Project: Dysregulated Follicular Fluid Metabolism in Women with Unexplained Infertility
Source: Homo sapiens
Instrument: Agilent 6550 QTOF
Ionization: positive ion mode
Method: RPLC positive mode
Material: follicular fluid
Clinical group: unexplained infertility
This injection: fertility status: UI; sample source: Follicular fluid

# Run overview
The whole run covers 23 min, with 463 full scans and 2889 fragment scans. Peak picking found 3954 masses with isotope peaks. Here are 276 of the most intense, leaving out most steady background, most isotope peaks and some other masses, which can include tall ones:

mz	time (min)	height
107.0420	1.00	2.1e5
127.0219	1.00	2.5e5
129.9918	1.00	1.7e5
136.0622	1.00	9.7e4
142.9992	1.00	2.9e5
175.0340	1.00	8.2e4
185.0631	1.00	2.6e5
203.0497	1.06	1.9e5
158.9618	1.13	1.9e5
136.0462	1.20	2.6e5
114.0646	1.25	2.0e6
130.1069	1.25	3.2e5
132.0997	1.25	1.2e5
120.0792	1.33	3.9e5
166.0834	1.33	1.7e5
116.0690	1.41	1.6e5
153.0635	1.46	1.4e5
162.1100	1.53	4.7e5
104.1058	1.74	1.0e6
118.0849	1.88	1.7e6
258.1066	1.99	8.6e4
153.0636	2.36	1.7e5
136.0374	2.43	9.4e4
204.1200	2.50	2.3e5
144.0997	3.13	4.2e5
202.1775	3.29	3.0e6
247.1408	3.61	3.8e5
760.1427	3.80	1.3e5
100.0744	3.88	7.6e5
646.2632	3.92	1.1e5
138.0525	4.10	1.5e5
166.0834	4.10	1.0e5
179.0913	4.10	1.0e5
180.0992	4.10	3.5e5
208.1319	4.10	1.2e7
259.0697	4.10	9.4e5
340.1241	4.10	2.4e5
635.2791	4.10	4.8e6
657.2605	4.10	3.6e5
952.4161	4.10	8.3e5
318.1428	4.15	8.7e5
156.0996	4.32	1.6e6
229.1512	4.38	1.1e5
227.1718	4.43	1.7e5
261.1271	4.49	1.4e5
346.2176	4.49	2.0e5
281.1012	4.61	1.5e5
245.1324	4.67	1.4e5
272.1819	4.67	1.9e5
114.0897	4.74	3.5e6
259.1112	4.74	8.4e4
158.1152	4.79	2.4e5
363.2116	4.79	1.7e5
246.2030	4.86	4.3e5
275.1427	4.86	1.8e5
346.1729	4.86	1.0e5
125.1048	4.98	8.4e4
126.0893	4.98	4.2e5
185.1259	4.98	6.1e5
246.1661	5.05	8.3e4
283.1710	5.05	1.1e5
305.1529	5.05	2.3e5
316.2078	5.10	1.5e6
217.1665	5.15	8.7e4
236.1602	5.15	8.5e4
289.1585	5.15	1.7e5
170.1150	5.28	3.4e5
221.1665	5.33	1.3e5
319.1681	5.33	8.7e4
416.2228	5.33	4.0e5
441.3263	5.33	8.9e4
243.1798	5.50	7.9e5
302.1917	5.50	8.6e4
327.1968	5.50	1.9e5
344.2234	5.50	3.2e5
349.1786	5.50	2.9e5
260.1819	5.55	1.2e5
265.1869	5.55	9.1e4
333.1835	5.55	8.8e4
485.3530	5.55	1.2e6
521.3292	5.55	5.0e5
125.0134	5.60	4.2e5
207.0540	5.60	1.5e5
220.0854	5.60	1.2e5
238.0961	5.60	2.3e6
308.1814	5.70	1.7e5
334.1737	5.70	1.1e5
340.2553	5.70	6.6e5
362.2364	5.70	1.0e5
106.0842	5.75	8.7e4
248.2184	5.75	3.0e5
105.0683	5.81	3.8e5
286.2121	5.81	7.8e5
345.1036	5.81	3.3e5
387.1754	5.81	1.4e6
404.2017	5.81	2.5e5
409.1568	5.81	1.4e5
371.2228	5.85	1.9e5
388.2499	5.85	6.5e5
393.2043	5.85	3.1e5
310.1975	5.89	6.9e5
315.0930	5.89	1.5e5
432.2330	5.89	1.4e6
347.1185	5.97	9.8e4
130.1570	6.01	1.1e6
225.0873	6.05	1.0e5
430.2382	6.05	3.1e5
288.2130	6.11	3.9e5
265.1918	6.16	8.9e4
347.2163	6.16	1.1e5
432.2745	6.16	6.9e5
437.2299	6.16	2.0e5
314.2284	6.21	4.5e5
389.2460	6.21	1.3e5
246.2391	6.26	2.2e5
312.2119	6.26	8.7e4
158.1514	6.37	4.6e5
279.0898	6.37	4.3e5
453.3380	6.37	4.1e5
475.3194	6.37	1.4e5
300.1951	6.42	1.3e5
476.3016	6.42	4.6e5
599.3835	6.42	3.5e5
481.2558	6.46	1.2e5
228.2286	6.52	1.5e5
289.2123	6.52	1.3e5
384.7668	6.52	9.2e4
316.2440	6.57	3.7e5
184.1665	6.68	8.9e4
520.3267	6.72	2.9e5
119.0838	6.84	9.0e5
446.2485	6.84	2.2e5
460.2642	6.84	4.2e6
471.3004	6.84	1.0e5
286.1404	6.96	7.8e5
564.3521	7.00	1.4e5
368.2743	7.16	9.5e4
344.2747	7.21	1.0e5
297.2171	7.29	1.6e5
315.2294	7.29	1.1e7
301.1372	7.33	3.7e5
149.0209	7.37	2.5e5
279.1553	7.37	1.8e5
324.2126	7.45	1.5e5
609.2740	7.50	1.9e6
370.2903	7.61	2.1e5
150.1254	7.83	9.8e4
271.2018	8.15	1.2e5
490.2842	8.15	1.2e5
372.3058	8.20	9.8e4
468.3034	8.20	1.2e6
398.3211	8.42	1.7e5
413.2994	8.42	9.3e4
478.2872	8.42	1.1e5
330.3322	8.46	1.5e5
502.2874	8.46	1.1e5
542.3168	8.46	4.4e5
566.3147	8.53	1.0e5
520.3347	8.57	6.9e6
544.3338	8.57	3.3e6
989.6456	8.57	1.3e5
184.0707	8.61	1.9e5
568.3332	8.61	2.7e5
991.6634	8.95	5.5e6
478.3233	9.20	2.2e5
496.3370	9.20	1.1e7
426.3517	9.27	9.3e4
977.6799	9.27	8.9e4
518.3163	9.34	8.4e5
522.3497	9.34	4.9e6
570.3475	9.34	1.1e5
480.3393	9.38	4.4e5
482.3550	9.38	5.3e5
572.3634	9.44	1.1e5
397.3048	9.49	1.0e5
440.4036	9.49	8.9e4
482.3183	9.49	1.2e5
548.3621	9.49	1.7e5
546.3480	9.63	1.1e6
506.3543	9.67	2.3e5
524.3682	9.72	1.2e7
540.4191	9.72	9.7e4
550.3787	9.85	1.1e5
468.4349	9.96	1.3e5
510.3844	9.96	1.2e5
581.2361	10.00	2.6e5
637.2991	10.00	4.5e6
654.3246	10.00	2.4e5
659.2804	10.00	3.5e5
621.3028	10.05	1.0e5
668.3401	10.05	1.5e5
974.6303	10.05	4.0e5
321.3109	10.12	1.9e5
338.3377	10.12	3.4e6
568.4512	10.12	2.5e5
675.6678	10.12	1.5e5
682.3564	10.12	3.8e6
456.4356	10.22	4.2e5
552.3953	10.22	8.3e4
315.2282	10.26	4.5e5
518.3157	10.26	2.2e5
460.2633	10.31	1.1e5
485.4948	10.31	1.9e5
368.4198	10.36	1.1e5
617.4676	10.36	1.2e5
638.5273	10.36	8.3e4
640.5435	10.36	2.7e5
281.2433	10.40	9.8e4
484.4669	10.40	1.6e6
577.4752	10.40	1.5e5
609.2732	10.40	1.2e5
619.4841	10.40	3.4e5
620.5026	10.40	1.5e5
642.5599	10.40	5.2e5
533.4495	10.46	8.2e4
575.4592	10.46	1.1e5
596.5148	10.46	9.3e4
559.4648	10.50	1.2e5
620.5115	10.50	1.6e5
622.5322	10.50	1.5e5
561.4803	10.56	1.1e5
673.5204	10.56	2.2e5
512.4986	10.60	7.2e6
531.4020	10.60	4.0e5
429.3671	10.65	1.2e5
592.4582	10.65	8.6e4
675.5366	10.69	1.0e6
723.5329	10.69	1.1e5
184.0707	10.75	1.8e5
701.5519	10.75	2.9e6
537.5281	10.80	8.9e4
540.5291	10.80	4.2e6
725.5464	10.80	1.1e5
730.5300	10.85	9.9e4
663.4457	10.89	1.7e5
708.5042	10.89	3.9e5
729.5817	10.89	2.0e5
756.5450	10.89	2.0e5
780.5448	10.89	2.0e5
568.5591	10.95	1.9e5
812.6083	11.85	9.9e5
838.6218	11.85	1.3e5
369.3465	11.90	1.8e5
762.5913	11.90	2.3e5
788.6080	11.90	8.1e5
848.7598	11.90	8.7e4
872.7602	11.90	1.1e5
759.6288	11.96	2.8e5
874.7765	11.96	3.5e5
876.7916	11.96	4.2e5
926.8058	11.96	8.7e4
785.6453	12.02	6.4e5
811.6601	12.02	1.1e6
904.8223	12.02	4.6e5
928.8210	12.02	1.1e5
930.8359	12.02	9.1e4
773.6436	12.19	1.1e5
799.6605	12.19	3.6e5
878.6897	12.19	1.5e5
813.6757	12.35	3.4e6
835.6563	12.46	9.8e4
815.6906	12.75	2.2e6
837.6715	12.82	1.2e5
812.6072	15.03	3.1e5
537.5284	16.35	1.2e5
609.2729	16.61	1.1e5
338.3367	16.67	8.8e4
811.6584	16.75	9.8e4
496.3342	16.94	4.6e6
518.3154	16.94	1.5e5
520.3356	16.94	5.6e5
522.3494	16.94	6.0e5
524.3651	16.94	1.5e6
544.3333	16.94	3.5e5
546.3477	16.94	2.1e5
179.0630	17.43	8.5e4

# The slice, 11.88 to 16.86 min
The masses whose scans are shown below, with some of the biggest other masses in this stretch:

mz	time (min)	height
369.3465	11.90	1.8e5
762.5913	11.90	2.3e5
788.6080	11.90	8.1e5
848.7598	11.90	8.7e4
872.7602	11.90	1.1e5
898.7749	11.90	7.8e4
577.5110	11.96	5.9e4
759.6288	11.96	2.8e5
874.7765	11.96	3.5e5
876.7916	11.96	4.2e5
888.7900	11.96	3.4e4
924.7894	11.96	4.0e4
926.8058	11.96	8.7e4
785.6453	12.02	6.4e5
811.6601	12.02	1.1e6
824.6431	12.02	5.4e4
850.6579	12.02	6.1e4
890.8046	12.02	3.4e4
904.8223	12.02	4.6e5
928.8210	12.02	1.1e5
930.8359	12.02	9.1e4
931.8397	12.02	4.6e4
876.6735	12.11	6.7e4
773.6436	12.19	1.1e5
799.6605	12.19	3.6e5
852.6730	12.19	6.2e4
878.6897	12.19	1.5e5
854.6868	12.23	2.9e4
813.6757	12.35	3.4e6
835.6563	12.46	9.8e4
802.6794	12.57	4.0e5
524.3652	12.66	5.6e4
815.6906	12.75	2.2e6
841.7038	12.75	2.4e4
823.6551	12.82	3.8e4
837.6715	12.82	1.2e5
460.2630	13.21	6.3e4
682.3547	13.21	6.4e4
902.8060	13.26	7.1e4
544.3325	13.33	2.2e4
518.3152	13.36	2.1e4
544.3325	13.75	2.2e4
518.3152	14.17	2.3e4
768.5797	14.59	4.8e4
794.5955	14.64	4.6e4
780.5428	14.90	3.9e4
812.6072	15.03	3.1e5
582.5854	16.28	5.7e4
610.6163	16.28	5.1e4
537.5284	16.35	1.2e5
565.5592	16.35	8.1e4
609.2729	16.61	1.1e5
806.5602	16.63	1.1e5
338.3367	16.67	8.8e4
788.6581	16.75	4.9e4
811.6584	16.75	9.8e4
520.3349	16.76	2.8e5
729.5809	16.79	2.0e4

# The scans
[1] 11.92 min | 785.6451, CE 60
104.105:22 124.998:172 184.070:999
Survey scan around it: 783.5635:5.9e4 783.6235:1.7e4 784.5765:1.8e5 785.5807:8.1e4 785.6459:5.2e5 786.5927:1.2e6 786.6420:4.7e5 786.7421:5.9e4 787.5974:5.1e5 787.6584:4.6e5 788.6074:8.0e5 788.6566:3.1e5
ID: Ion formula C45H90N2O6P+; adduct and structure open. This scan alone may not settle the call.

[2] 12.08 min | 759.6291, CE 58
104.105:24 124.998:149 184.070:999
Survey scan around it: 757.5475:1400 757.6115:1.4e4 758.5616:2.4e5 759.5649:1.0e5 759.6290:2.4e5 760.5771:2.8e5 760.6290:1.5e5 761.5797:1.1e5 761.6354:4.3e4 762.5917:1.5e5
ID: Ion formula C43H88N2O6P+; adduct and structure open. This scan alone may not settle the call.

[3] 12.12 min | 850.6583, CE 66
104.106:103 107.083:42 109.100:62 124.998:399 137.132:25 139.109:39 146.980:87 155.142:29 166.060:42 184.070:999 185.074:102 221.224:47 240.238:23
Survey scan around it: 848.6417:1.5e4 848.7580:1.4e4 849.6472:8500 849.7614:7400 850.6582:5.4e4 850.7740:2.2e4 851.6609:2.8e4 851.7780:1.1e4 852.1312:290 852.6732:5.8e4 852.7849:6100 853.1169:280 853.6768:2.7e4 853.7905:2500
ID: Fragments with one fitting formula: 109.100 C8H13+, 104.106 C5H14NO+. No formula scored well. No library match.

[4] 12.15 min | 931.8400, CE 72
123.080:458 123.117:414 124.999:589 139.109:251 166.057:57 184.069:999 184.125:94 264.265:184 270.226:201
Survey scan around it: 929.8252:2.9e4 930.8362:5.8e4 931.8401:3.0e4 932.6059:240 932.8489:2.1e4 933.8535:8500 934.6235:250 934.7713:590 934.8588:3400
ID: Best ion formula, uncertain: C59H112NO6+. What was isolated is the M+1 isotope of that ion.

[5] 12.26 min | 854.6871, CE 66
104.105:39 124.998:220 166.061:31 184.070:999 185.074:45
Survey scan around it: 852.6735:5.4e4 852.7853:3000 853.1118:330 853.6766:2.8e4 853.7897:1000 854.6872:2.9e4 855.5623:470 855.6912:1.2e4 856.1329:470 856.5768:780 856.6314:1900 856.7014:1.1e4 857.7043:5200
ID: Ion formula C50H95NO7P+; adduct and structure open. What was isolated is the M+2 isotope of that ion.

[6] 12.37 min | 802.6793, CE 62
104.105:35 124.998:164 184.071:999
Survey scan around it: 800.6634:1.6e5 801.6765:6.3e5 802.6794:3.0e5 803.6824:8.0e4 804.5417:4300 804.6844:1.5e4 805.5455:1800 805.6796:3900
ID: A weak lead: SM 40:2;O2, C45H89N2O6P, [M+NH4]+. Another ion of the same compound would help confirm this. Confidence 0.54.
Assigned peaks: 184.071 C7H10N3O3+

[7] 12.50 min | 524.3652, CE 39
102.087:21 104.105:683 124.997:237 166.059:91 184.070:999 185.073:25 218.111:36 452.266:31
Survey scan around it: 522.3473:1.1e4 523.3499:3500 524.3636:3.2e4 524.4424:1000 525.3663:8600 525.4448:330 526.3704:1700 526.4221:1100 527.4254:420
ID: Ion formula C26H55NO7P+; adduct and structure open. This scan alone may not settle the call.

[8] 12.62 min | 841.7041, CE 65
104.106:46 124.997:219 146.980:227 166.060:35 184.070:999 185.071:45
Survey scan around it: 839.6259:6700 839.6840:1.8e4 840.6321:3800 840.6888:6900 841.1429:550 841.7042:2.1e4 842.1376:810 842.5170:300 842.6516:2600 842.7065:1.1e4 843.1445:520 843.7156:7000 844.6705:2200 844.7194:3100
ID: Best ion formula, uncertain: C49H98N2O6P+. This scan alone may not settle the call.

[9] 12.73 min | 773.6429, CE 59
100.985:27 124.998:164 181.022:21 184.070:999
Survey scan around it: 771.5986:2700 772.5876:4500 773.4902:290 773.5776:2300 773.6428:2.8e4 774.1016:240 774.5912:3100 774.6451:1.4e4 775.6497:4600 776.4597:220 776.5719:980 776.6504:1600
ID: Ion formula C44H90N2O6P+; adduct and structure open. This scan alone may not settle the call.

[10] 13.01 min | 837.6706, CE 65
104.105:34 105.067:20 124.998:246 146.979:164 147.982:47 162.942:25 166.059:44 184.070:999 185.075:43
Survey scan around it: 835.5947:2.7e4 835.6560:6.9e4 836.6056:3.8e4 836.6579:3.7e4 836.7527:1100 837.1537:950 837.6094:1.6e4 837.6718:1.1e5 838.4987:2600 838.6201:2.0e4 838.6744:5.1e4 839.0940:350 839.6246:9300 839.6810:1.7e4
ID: Ion formula C47H95N2NaO6P+; adduct and structure open. Another ion of the same compound would help confirm this.

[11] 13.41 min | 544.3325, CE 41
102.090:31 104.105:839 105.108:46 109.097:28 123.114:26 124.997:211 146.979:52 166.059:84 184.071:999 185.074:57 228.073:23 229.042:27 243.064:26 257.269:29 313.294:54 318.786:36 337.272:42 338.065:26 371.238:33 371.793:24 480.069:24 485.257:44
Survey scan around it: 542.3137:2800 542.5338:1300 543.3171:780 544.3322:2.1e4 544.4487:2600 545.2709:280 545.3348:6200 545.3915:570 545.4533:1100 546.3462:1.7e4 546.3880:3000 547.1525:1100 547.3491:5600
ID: Probably LPC 20:4, C28H50NO7P, as [M+H]+. Confidence 0.76.
Assigned peaks: 104.105 C5H14NO+; 337.272 C21H37O3+

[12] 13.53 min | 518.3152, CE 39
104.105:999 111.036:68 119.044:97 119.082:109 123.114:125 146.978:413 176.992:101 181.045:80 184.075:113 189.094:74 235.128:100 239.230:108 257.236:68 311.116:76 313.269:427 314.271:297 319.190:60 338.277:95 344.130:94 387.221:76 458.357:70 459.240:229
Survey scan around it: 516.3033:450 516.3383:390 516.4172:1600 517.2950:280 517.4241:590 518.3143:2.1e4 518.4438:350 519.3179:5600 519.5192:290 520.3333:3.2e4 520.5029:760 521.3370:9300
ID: Best ion formula, uncertain: C24H50NNaO7P+. Another ion of the same compound would help confirm this.

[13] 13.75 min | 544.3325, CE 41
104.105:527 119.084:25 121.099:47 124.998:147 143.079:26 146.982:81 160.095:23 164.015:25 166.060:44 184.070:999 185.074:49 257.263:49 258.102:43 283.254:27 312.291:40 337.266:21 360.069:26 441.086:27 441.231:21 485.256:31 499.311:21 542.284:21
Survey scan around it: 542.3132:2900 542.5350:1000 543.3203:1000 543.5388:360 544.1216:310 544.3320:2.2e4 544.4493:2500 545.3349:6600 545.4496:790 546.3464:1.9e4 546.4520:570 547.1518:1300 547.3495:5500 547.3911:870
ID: Probably LPC 20:4, C28H50NO7P, as [M+H]+. Confidence 0.76.
Assigned peaks: 104.105 C5H14NO+; 124.998 C2H6O4P+

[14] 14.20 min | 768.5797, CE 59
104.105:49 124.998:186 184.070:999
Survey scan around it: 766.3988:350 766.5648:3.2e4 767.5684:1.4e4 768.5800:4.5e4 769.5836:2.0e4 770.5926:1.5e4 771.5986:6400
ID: Best ion formula, uncertain: C44H81NO7P+. What was isolated is the M+2 isotope of that ion.

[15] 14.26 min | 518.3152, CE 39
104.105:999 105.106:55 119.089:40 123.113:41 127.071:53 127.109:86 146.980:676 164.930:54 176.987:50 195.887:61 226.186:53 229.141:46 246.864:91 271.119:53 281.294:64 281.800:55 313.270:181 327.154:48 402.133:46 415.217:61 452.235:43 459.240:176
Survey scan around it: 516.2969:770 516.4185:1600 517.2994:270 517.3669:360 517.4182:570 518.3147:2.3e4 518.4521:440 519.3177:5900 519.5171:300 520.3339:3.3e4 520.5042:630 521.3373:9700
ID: Probably LPC 16:0, C24H50NO7P, as [M+Na]+. Confidence 0.89.
Assigned peaks: 104.105 C5H14NO+; 127.071 C5H12NaO2+; 146.980 C2H5NaO4P+; 229.141 C12H21O4+; 313.270 C19H37O3+; 327.154 C13H28O7P+; 415.217 C19H37NaO6P+

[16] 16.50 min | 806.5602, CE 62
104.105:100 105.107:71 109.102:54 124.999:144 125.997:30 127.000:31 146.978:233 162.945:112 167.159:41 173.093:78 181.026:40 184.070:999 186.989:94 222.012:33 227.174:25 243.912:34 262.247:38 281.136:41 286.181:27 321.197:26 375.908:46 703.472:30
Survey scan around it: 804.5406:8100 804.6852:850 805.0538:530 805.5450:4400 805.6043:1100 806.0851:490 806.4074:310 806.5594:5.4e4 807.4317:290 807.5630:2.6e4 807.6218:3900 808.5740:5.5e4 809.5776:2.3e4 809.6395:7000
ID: Best ion formula, uncertain: C46H81NO8P+. This scan alone may not settle the call.

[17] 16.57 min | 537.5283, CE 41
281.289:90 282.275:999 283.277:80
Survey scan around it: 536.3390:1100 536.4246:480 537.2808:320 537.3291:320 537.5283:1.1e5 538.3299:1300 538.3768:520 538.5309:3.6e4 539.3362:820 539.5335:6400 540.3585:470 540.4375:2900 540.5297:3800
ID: Ion formula C34H69N2O2+; adduct and structure open. This scan alone may not settle the call. Much of the strong signal is not assigned to this ion.

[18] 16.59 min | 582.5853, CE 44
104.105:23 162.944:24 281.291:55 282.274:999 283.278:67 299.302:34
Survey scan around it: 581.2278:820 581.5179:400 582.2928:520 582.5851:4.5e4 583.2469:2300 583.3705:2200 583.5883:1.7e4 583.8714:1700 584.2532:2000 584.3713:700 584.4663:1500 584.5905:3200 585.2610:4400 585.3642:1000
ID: Ion formula C36H76N3O2+; adduct and structure open. Another ion of the same compound would help confirm this. Much of the strong signal is not assigned to this ion.

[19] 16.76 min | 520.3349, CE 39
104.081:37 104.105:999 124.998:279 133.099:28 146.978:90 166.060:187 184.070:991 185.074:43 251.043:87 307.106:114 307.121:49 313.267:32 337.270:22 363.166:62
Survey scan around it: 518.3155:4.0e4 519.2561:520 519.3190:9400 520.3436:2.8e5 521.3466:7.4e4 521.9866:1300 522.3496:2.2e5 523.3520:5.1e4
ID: Ion formula C26H51NO7P+; adduct and structure open. This scan alone may not settle the call.

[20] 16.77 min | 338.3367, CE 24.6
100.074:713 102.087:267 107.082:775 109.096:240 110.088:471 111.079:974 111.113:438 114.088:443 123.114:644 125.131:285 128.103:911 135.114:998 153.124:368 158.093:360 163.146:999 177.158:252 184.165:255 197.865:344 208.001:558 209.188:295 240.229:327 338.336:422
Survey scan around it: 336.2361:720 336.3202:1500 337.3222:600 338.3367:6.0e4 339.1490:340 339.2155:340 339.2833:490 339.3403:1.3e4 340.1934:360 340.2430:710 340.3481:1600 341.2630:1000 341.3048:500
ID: Fragments with one fitting formula: 125.131 C9H17+. No formula scored well. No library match.

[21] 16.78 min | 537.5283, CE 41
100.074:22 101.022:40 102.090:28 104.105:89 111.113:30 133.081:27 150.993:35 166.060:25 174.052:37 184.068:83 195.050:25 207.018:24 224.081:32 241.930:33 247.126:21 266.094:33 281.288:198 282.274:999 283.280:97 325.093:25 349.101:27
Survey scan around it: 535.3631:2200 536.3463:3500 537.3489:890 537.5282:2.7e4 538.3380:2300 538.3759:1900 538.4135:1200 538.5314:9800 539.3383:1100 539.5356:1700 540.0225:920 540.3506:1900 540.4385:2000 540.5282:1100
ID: Ion formula C34H69N2O2+; adduct and structure open. This scan alone may not settle the call. Much of the strong signal is not assigned to this ion.

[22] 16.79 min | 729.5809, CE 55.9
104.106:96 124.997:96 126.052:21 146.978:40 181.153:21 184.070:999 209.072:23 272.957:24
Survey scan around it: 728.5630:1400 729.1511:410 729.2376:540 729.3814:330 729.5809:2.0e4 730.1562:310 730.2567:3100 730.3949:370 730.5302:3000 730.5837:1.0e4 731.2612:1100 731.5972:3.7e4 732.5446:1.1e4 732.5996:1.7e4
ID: Ion formula C41H82N2O6P+; adduct and structure open.

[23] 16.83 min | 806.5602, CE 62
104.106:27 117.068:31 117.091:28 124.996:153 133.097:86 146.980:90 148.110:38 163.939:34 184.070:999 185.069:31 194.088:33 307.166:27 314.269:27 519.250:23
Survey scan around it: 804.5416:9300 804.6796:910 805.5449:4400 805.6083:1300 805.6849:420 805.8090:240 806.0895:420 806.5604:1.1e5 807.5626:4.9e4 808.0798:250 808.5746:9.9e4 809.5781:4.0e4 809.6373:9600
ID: Ion formula C46H81NO8P+; adduct and structure open. This scan alone may not settle the call.

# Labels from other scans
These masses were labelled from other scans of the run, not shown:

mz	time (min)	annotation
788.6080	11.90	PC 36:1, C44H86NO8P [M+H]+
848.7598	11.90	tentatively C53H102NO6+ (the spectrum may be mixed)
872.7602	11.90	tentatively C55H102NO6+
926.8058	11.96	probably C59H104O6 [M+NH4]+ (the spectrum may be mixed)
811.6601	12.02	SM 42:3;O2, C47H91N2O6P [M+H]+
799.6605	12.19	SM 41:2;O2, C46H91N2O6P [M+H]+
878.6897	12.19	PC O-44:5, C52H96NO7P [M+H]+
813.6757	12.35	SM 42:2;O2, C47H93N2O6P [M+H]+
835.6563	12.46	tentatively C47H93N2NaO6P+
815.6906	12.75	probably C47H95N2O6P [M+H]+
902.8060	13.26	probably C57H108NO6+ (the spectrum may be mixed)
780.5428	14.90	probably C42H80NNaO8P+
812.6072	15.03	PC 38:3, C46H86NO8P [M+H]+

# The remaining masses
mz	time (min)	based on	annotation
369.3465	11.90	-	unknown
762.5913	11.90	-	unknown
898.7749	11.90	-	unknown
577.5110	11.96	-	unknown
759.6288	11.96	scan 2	probably C43H88N2O6P+
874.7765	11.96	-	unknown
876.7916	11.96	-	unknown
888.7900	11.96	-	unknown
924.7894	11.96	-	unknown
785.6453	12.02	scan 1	probably C45H90N2O6P+
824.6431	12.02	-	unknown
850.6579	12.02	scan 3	unknown
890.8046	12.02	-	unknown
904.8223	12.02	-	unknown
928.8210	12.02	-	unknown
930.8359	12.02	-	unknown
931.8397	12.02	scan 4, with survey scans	probably an isotope peak of 930.8359
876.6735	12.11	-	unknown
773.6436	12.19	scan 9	probably C44H90N2O6P+
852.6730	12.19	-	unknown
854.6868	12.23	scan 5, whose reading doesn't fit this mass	unknown
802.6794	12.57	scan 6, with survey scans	probably an isotope peak of 801.6763, and not the ion that its scan alone suggests
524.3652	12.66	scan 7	probably C26H55NO7P+
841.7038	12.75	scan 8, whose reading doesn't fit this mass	unknown
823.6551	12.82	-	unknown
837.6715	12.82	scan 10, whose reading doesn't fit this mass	unknown
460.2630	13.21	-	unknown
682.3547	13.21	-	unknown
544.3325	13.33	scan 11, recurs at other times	likely LPC 20:4, C28H50NO7P [M+H]+ (perhaps background, or a peak's tail)
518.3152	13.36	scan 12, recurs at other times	tentatively C24H50NNaO7P+ (perhaps background, or a peak's tail)
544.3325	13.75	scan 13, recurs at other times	likely LPC 20:4, C28H50NO7P [M+H]+ (perhaps background, or a peak's tail)
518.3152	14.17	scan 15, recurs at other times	likely LPC 16:0, C24H50NO7P [M+Na]+ (perhaps background, or a peak's tail)
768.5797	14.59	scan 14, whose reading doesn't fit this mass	unknown
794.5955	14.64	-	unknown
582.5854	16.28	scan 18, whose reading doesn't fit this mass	unknown
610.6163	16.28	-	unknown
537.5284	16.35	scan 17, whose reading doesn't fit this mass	unknown
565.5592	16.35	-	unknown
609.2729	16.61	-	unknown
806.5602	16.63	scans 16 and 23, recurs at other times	tentatively C46H81NO8P+ (perhaps background, or a peak's tail)
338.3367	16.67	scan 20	unknown
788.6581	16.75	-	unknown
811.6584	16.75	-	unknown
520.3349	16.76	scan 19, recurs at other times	probably C26H51NO7P+ (perhaps background, or a peak's tail)
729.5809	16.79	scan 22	probably C41H82N2O6P+